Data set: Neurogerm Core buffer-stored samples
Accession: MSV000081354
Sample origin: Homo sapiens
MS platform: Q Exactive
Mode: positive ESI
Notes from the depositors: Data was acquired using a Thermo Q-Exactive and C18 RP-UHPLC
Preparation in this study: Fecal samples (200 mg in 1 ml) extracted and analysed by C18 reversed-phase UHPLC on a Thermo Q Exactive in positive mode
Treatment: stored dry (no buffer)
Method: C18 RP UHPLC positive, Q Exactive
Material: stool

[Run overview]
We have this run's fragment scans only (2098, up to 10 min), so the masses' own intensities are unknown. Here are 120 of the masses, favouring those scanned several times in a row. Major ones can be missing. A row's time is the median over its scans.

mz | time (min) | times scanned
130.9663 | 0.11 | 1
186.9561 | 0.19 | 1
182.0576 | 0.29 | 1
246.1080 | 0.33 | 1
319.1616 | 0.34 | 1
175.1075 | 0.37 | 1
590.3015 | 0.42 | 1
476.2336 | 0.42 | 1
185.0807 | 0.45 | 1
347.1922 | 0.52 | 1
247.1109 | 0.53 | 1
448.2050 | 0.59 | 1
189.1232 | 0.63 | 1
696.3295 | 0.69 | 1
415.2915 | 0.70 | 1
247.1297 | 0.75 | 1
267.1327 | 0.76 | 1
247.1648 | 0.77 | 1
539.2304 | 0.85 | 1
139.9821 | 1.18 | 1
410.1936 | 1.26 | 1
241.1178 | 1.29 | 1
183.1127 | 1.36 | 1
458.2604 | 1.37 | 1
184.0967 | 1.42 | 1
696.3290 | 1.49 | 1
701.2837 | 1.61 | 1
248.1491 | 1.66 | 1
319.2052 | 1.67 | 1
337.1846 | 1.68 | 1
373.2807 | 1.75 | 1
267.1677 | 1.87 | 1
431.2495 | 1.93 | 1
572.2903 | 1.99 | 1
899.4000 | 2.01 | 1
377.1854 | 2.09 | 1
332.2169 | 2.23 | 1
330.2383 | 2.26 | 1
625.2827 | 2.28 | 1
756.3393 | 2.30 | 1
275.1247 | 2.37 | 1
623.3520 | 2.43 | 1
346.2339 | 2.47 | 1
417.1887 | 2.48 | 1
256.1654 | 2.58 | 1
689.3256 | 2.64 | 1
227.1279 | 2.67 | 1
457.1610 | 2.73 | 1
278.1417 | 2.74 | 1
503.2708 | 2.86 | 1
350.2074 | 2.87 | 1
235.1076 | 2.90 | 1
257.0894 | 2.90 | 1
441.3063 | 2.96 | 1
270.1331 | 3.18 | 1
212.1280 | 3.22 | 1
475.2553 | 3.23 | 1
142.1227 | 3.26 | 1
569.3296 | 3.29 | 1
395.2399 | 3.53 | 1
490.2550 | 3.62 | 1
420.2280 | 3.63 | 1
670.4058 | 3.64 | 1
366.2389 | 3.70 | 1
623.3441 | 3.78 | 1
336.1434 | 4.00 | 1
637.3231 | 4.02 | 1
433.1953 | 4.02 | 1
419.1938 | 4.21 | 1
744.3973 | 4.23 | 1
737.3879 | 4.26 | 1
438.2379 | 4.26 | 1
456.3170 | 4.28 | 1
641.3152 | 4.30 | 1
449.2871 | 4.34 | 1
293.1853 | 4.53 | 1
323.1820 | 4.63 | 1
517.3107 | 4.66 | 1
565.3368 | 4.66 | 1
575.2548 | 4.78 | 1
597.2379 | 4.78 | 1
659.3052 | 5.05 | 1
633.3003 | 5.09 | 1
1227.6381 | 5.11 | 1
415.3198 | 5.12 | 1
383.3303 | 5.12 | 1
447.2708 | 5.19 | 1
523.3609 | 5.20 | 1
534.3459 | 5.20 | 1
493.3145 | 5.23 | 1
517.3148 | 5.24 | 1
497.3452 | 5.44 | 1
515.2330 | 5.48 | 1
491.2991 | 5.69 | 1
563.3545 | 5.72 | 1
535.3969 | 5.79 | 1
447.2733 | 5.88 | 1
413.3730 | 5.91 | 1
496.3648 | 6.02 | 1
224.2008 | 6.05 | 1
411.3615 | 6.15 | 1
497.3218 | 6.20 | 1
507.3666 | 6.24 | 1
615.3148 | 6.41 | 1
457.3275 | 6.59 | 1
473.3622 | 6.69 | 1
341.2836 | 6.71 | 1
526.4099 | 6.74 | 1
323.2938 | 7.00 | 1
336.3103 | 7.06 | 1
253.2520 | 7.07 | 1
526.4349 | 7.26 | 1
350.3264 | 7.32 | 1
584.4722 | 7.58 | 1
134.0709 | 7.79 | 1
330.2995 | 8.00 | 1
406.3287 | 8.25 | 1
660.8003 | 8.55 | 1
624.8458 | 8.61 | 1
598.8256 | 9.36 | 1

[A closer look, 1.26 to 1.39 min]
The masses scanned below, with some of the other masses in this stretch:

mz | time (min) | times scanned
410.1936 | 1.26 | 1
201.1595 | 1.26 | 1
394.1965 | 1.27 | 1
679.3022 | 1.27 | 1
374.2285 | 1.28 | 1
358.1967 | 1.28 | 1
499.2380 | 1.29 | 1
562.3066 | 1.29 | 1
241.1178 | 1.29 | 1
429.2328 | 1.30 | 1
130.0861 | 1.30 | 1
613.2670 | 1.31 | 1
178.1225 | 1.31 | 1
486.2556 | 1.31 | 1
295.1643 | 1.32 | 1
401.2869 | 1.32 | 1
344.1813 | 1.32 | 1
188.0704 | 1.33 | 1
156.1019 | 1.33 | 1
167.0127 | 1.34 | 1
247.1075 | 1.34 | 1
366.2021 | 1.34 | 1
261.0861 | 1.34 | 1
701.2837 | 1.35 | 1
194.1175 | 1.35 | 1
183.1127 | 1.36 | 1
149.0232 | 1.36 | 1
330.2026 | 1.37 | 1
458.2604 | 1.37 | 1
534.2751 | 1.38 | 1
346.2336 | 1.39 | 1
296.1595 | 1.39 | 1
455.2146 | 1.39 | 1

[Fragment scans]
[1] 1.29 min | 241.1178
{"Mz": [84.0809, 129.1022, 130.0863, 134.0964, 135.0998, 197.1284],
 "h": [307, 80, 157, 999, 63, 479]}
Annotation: Likely formula C11H16N2O4 ([M+H]+, ion C11H17N2O4+). Likely class: Carboxylic acids and derivatives.
Chance of each structure for C11H16N2O4 [M+H]+:
  NC(CCCCn1cccc1C(=O)O)C(=O)O (in silico): 0.12
  none of these: 0.88
Annotated peaks:
  197.1284 C10H17N2O2+ (loss of CO2)
  134.0964 C9H12N+ (loss of C2H5NO4)
  130.0863 C6H12NO2+ (loss of C5H5NO2)
  129.1022 C6H13N2O+ (loss of C5H4O3)
  84.0809 C5H10N+ (loss of C6H7NO4)

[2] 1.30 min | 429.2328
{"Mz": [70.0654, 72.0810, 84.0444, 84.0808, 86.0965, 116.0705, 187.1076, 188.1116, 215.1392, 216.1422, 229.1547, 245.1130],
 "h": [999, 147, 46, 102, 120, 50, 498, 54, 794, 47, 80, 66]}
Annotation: Likely formula C19H32N4O7 ([M+H]+, ion C19H33N4O7+). Likely class: Polypeptides.
Chance of each structure for C19H32N4O7 [M+H]+:
  CC(C)C(N)C(=O)NC(CC(=O)O)C(=O)N1CCCC1C(=O)NC(C(=O)O)C(C)C (in silico): 0.22
  none of these: 0.78
Annotated peaks:
  245.1130 C10H17N2O5+ (loss of C9H16N2O2)
  229.1547 C11H21N2O3+
  215.1392 C10H19N2O3+
  187.1076 C8H15N2O3+
  116.0705 C5H10NO2+
  86.0965 C5H12N+
  84.0808 C5H10N+
  84.0444 C4H6NO+
  72.0810 C4H10N+
  70.0654 C4H8N+

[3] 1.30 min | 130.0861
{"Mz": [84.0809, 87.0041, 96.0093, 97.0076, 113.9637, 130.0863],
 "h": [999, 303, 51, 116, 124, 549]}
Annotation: Likely formula C6H11NO2 ([M+H]+, ion C6H12NO2+). Likely class: Carboxylic acids and derivatives.
Chance of each structure for C6H11NO2 [M+H]+:
  Pipecolic acid, O=C(O)C1CCCCN1: 0.48
  N-Methyl-L-proline, CN1CCCC1C(=O)O: 0.04
  none of these: 0.48
Annotated peaks:
  130.0863 C6H12NO2+ precursor
  84.0809 C5H10N+ (loss of CH2O2)

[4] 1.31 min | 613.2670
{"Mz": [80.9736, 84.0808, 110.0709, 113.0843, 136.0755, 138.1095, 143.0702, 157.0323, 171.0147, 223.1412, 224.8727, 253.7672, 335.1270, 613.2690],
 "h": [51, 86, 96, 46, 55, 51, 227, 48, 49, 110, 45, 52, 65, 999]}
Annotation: Fragments with one fitting formula: 110.0709 C5H8N3+, 84.0808 C5H10N+. Often a marker: 110.0709 (histidine immonium), 84.0808 (lysine or pipecolate immonium); isomers are possible.

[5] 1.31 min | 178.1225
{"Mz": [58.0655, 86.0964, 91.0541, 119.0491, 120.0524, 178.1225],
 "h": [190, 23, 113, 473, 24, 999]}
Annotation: The ion is C11H16NO+. Likely class: Benzene and substituted derivatives.
Chance of each structure for C11H16NO [M]+:
  (3-formylphenyl)methyl-trimethylazanium, C[N+](C)(C)Cc1cccc(C=O)c1: 0.34
  (2-formylphenyl)methyl-trimethylazanium, C[N+](C)(C)Cc1ccccc1C=O: 0.27
  trimethyl(phenacyl)azanium, C[N+](C)(C)CC(=O)c1ccccc1: 0.16
  (4-formylphenyl)methyl-trimethylazanium, C[N+](C)(C)Cc1ccc(C=O)cc1: 0.04
  none of these: 0.19
Annotated peaks:
  178.1225 C11H16NO+ precursor
  119.0491 C8H7O+ (loss of C3H9N)
  91.0541 C7H7+ (loss of C4H9NO)
  86.0964 C5H12N+ (loss of C6H4O)
  58.0655 C3H8N+ (loss of C8H8O)

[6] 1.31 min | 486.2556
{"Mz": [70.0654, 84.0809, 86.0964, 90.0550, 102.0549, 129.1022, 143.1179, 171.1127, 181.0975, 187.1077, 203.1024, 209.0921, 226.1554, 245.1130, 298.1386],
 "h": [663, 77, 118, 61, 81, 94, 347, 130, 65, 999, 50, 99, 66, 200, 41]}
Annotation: Likely formula C21H35N5O8 ([M+H]+, ion C21H36N5O8+).
Annotated peaks:
  298.1386 C13H20N3O5+ (loss of C8H16N2O3)
  245.1130 C10H17N2O5+
  226.1554 C11H20N3O2+
  209.0921 C10H13N2O3+
  203.1024 C8H15N2O4+
  187.1077 C8H15N2O3+
  181.0975 C9H13N2O2+
  171.1127 C8H15N2O2+
  143.1179 C7H15N2O+
  129.1022 C6H13N2O+
  102.0549 C4H8NO2+
  90.0550 C3H8NO2+
  86.0964 C5H12N+
  84.0809 C5H10N+
  70.0654 C4H8N+

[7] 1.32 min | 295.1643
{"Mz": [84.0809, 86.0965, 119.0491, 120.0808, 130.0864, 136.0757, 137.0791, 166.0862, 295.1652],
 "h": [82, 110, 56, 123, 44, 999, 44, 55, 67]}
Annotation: C15H22N2O4, seen as [M+H]+. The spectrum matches H-Tyr-Leu-OH, CC(C)CC(NC(=O)C(N)Cc1ccc(O)cc1)C(=O)O (MSI level 2). A positional isomer or stereoisomer could give the same spectrum. Compound class: Organic acids and derivatives / Carboxylic acids and derivatives.
Annotated peaks:
  295.1652 C15H23N2O4+ precursor
  166.0862 C9H12NO2+ (loss of C6H11NO2)
  136.0757 C8H10NO+ (loss of C7H13NO3)
  130.0864 C6H12NO2+ (loss of C9H11NO2)
  120.0808 C8H10N+ (loss of C7H13NO4)
  119.0491 C8H7O+ (loss of C7H16N2O3)
  86.0965 C5H12N+
  84.0809 C5H10N+

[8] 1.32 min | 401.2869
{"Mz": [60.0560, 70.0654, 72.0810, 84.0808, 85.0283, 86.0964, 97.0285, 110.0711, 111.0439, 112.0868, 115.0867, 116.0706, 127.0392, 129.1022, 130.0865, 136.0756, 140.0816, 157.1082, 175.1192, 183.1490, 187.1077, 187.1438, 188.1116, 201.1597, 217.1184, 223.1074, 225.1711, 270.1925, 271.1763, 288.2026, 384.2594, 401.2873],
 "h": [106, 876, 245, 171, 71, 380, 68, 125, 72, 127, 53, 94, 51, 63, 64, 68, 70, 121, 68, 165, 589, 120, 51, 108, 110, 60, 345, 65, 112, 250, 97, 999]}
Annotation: Likely formula C18H36N6O4 ([M+H]+, ion C18H37N6O4+). Likely class: Polypeptides.
Annotated peaks:
  401.2873 C18H37N6O4+ precursor
  384.2594 C18H34N5O4+ (loss of NH3)
  288.2026 C12H26N5O3+ (loss of C6H11NO)
  271.1763 C12H23N4O3+ (loss of C6H14N2O)
  270.1925 C12H24N5O2+ (loss of C6H13NO2)
  225.1711 C11H21N4O+ (loss of C7H16N2O3)
  201.1597 C10H21N2O2+
  187.1438 C9H19N2O2+
  187.1077 C8H15N2O3+
  183.1490 C10H19N2O+
  175.1192 C6H15N4O2+
  157.1082 C6H13N4O+
  140.0816 C6H10N3O+
  136.0756 C8H10NO+
  130.0865 C6H12NO2+
  129.1022 C6H13N2O+
  127.0392 C6H7O3+
  116.0706 C5H10NO2+
  115.0867 C5H11N2O+
  112.0868 C5H10N3+
  111.0439 C6H7O2+
  110.0711 C5H8N3+
  97.0285 C5H5O2+
  86.0964 C5H12N+
  85.0283 C4H5O2+
  84.0808 C5H10N+
  72.0810 C4H10N+
  70.0654 C4H8N+

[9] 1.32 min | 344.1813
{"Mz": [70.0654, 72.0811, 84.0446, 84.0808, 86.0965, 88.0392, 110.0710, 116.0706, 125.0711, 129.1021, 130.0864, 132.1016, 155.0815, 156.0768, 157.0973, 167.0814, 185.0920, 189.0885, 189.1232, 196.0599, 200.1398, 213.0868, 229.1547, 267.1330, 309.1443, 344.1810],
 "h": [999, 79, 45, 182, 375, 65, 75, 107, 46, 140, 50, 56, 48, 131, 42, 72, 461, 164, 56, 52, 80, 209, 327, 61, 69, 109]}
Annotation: [M+H]+ of C15H25N3O6; a weak lead is Asp-Pro-Ile, CCC(C)C(NC(=O)C1CCCN1C(=O)C(N)CC(=O)O)C(=O)O or something close to it.
Chance of each structure for C15H25N3O6 [M+H]+:
  Asp-Pro-Ile, CCC(C)C(NC(=O)C1CCCN1C(=O)C(N)CC(=O)O)C(=O)O: 0.24
  Asp-Pro-Leu, CC(C)CC(NC(=O)C1CCCN1C(=O)C(N)CC(=O)O)C(=O)O: 0.16
  none of these: 0.60
Annotated peaks:
  344.1810 C15H26N3O6+ precursor
  309.1443 C15H21N2O5+ (loss of H2O + NH3)
  267.1330 C13H19N2O4+ (loss of C2H7NO2)
  229.1547 C11H21N2O3+ (loss of C4H5NO3)
  213.0868 C9H13N2O4+ (loss of C6H13NO2)
  200.1398 C9H18N3O2+ (loss of C6H8O4)
  196.0599 C9H10NO4+ (loss of C6H16N2O2)
  189.1232 C8H17N2O3+ (loss of C7H9NO3)
  189.0885 C10H11N3O+•
  185.0920 C8H13N2O3+ (loss of C7H13NO3)
  167.0814 C8H11N2O2+ (loss of C7H15NO4)
  157.0973 C7H13N2O2+ (loss of C8H13NO4)
  156.0768 C6H10N3O2+ (loss of C9H16O4)
  155.0815 C7H11N2O2+ (loss of C8H15NO4)
  132.1016 C6H14NO2+
  130.0864 C6H12NO2+
  129.1021 C6H13N2O+
  125.0711 C6H9N2O+
  116.0706 C5H10NO2+
  110.0710 C5H8N3+
  88.0392 C3H6NO2+
  86.0965 C5H12N+
  84.0808 C5H10N+
  84.0446 C4H6NO+
  72.0811 C4H10N+
  70.0654 C4H8N+

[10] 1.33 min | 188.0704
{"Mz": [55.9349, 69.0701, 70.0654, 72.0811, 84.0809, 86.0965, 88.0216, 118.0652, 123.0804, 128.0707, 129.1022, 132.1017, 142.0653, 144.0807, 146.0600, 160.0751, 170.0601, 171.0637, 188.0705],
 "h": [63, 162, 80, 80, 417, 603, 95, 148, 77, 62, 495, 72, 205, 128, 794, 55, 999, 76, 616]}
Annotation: The ion is C11H10NO2+.
Annotated peaks:
  188.0705 C11H10NO2+ precursor
  170.0601 C11H8NO+ (loss of H2O)
  160.0751 C10H10NO+ (loss of CO)
  146.0600 C9H8NO+ (loss of C2H2O)
  144.0807 C10H10N+ (loss of CO2)
  142.0653 C10H8N+ (loss of CH2O2)
  118.0652 C8H8N+ (loss of C3H2O2)

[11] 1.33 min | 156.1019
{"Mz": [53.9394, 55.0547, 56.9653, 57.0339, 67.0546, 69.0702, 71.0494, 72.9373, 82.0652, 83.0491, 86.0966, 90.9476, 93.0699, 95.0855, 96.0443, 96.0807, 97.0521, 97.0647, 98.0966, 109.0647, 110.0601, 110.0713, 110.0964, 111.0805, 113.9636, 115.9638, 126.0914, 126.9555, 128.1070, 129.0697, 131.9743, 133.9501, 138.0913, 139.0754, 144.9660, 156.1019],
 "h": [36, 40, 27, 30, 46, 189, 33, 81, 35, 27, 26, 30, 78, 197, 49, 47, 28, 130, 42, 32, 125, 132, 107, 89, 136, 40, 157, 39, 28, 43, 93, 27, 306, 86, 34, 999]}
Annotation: The ion is C8H14NO2+.
Annotated peaks:
  156.1019 C8H14NO2+ precursor
  139.0754 C8H11O2+ (loss of NH3)
  138.0913 C8H12NO+ (loss of H2O)
  128.1070 C7H14NO+ (loss of CO)
  126.0914 C7H12NO+ (loss of CH2O)
  111.0805 C7H11O+ (loss of CH3NO)
  110.0964 C7H12N+ (loss of CH2O2)
  110.0601 C6H8NO+ (loss of C2H6O)
  109.0647 C7H9O+ (loss of CH5NO)
  98.0966 C6H12N+ (loss of C2H2O2)
  97.0647 C6H9O+ (loss of C2H5NO)
  96.0807 C6H10N+ (loss of C2H4O2)
  96.0443 C5H6NO+ (loss of C3H8O)
  95.0855 C7H11+ (loss of CH3NO2)
  93.0699 C7H9+ (loss of CH5NO2)
  86.0966 C5H12N+ (loss of C3H2O2)
  83.0491 C5H7O+ (loss of C3H7NO)
  82.0652 C5H8N+ (loss of C3H6O2)
  71.0494 C4H7O+ (loss of C4H7NO)
  69.0702 C5H9+ (loss of C3H5NO2)
  67.0546 C5H7+ (loss of C3H7NO2)
  57.0339 C3H5O+ (loss of C5H9NO)
  55.0547 C4H7+ (loss of C4H7NO2)

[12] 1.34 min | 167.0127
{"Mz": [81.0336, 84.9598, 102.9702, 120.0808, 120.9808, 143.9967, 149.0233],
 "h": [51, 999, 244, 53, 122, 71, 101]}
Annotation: Reads as inorganic or metal-containing ion.

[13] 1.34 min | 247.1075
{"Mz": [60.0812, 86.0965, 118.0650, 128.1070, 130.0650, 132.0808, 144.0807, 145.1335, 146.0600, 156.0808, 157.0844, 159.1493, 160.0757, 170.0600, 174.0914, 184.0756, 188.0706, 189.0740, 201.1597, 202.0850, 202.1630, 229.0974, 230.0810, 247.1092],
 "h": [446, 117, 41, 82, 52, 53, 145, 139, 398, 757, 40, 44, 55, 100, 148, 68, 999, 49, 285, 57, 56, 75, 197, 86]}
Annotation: Likely formula C13H14N2O3 ([M+H]+, ion C13H15N2O3+).
Annotated peaks:
  247.1092 C13H15N2O3+ precursor
  230.0810 C13H12NO3+ (loss of NH3)
  229.0974 C13H13N2O2+ (loss of H2O)
  202.0850 C12H12NO2+ (loss of CH3NO)
  188.0706 C11H10NO2+ (loss of C2H5NO)
  184.0756 C12H10NO+ (loss of CH5NO2)
  174.0914 C11H12NO+ (loss of C2H3NO2)
  170.0600 C11H8NO+ (loss of C2H7NO2)
  160.0757 C10H10NO+ (loss of C3H5NO2)
  156.0808 C11H10N+ (loss of C2H5NO3)
  146.0600 C9H8NO+ (loss of C4H7NO2)
  144.0807 C10H10N+ (loss of C3H5NO3)
  132.0808 C9H10N+ (loss of C4H5NO3)
  130.0650 C9H8N+ (loss of C4H7NO3)
  118.0650 C8H8N+ (loss of C5H7NO3)
  60.0812 C3H10N+ (loss of C10H5NO3)

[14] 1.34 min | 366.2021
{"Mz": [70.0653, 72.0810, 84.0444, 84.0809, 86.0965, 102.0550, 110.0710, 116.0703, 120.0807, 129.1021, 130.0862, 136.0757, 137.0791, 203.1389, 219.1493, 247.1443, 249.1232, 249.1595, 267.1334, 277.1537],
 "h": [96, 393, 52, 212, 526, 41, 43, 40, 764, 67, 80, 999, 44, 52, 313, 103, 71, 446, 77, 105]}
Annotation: [M+H]+ of C18H27N3O5; a weak lead is Leu-Ala-Tyr, CC(C)CC(N)C(=O)NC(C)C(=O)NC(Cc1ccc(O)cc1)C(=O)O or something close to it. Likely class: Polypeptides.
Annotated peaks:
  277.1537 C15H21N2O3+ (loss of C3H7NO2)
  267.1334 C13H19N2O4+ (loss of C5H9NO)
  249.1595 C14H21N2O2+ (loss of C4H7NO3)
  249.1232 C13H17N2O3+ (loss of C5H11NO2)
  247.1443 C14H19N2O2+ (loss of C4H9NO3)
  219.1493 C13H19N2O+ (loss of C5H9NO4)
  203.1389 C9H19N2O3+ (loss of C9H9NO2)
  136.0757 C8H10NO+
  130.0862 C6H12NO2+
  129.1021 C6H13N2O+
  120.0807 C8H10N+
  116.0703 C5H10NO2+
  110.0710 C5H8N3+
  102.0550 C4H8NO2+
  86.0965 C5H12N+
  84.0809 C5H10N+
  84.0444 C4H6NO+
  72.0810 C4H10N+
  70.0653 C4H8N+

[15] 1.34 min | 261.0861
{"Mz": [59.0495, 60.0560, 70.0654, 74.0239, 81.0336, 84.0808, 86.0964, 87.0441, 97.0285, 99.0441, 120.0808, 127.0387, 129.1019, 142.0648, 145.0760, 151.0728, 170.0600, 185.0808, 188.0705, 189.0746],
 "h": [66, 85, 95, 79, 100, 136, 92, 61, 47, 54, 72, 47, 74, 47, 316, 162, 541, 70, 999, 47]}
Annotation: Likely formula C13H12N2O4 ([M+H]+, ion C13H13N2O4+).
Chance of each structure for C13H12N2O4 [M+H]+:
  O=C(O)C1Cc2c([nH]c3ccccc23)C(C(=O)O)N1: 0.20
  O=CC(=O)NC(Cc1c[nH]c2ccccc12)C(=O)O (in silico): 0.13
  none of these: 0.67
Annotated peaks:
  188.0705 C11H10NO2+ (loss of C2H3NO2)
  170.0600 C11H8NO+ (loss of C2H5NO3)
  145.0760 C9H9N2+ (loss of C4H4O4)
  142.0648 C10H8N+ (loss of C3H5NO4)
  127.0387 C6H7O3+ (loss of C7H6N2O)
  120.0808 C8H10N+ (loss of C5H3NO4)
  99.0441 C5H7O2+ (loss of C8H6N2O2)
  97.0285 C5H5O2+ (loss of C8H8N2O2)
  87.0441 C4H7O2+ (loss of C9H6N2O2)
  81.0336 C5H5O+ (loss of C8H8N2O3)
  74.0239 C2H4NO2+ (loss of C11H9NO2)
  70.0654 C4H8N+ (loss of C9H5NO4)
  59.0495 C3H7O+

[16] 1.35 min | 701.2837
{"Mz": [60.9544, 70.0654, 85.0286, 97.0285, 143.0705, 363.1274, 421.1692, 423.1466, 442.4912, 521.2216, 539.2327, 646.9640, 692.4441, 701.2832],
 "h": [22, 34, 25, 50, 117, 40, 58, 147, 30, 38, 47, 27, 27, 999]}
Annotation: Neutral losses: C6H10O5 to 539.2327, C6H12O6 to 521.2216. Fragments with one fitting formula: 143.0705 C7H11O3+, 85.0286 C4H5O2+, 70.0654 C4H8N+. Often a marker: 70.0654 (proline immonium); isomers are possible.

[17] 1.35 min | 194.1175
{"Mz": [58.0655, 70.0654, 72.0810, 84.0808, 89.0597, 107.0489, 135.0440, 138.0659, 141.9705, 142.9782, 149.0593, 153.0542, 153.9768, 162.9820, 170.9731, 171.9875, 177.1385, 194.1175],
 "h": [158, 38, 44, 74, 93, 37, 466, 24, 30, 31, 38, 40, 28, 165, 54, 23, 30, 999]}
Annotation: Likely formula C11H15NO2 ([M+H]+, ion C11H16NO2+).
Annotated peaks:
  194.1175 C11H16NO2+ precursor
  149.0593 C9H9O2+ (loss of C2H7N)
  135.0440 C8H7O2+ (loss of C3H9N)
  107.0489 C7H7O+ (loss of C4H9NO)
  84.0808 C5H10N+ (loss of C6H6O2)
  72.0810 C4H10N+ (loss of C7H6O2)
  70.0654 C4H8N+ (loss of C7H8O2)
  58.0655 C3H8N+ (loss of C8H8O2)

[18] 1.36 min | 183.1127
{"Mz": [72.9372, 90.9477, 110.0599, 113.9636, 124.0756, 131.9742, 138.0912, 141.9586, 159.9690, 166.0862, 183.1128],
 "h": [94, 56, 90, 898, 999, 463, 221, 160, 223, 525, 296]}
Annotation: Ion formula probably C9H15N2O2+. The call may need more than this one scan.
Annotated peaks:
  183.1128 C9H15N2O2+ precursor
  166.0862 C9H12NO2+ (loss of NH3)
  138.0912 C8H12NO+ (loss of CH3NO)
  124.0756 C7H10NO+ (loss of C2H5NO)
  110.0599 C6H8NO+ (loss of C3H7NO)

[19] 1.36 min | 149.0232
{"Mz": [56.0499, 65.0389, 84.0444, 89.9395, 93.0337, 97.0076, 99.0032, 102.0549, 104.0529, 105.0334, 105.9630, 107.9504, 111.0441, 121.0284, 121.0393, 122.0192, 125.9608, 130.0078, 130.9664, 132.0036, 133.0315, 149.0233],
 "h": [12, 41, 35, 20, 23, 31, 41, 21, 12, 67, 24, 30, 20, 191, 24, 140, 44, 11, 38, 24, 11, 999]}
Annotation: Ion formula probably C8H5O3+. Possibly formed in the source.

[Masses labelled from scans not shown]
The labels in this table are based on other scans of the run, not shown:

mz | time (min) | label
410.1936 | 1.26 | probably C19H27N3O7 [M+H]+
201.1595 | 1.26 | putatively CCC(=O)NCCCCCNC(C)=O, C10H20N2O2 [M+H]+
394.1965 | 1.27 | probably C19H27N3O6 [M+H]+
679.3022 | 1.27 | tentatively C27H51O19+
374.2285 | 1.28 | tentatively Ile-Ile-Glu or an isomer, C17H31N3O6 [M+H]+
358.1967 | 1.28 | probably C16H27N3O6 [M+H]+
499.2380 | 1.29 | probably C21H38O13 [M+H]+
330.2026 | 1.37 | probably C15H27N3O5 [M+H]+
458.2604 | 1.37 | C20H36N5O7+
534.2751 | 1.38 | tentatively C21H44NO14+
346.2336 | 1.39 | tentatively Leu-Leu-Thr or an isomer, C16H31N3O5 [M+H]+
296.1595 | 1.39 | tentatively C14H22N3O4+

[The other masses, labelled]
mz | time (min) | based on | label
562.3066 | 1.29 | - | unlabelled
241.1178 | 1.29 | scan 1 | probably C11H16N2O4 [M+H]+
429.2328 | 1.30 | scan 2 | probably C19H32N4O7 [M+H]+
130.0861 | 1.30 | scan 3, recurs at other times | probably C6H11NO2 [M+H]+ (perhaps background, or a peak's tail)
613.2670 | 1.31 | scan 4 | unlabelled
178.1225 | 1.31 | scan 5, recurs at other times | C11H16NO+ (perhaps background, or a peak's tail)
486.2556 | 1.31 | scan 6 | probably C21H35N5O8 [M+H]+
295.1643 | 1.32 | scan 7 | putatively H-Tyr-Leu-OH or an isomer, C15H22N2O4 [M+H]+
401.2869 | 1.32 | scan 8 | probably C18H36N6O4 [M+H]+
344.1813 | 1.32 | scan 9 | tentatively Asp-Pro-Ile or an isomer, C15H25N3O6 [M+H]+
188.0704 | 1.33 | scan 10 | C11H10NO2+
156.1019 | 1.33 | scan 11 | C8H14NO2+
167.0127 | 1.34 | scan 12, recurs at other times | probably an inorganic or metal-containing ion (perhaps background, or a peak's tail)
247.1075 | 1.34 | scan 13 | probably C13H14N2O3 [M+H]+
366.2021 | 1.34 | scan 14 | tentatively Leu-Ala-Tyr or an isomer, C18H27N3O5 [M+H]+
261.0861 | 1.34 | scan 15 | probably C13H12N2O4 [M+H]+
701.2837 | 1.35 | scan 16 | unlabelled
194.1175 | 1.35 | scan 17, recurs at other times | probably C11H15NO2 [M+H]+ (perhaps background, or a peak's tail)
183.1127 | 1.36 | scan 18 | tentatively C9H15N2O2+
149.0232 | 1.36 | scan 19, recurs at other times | tentatively C8H5O3+ (perhaps background, or a peak's tail)
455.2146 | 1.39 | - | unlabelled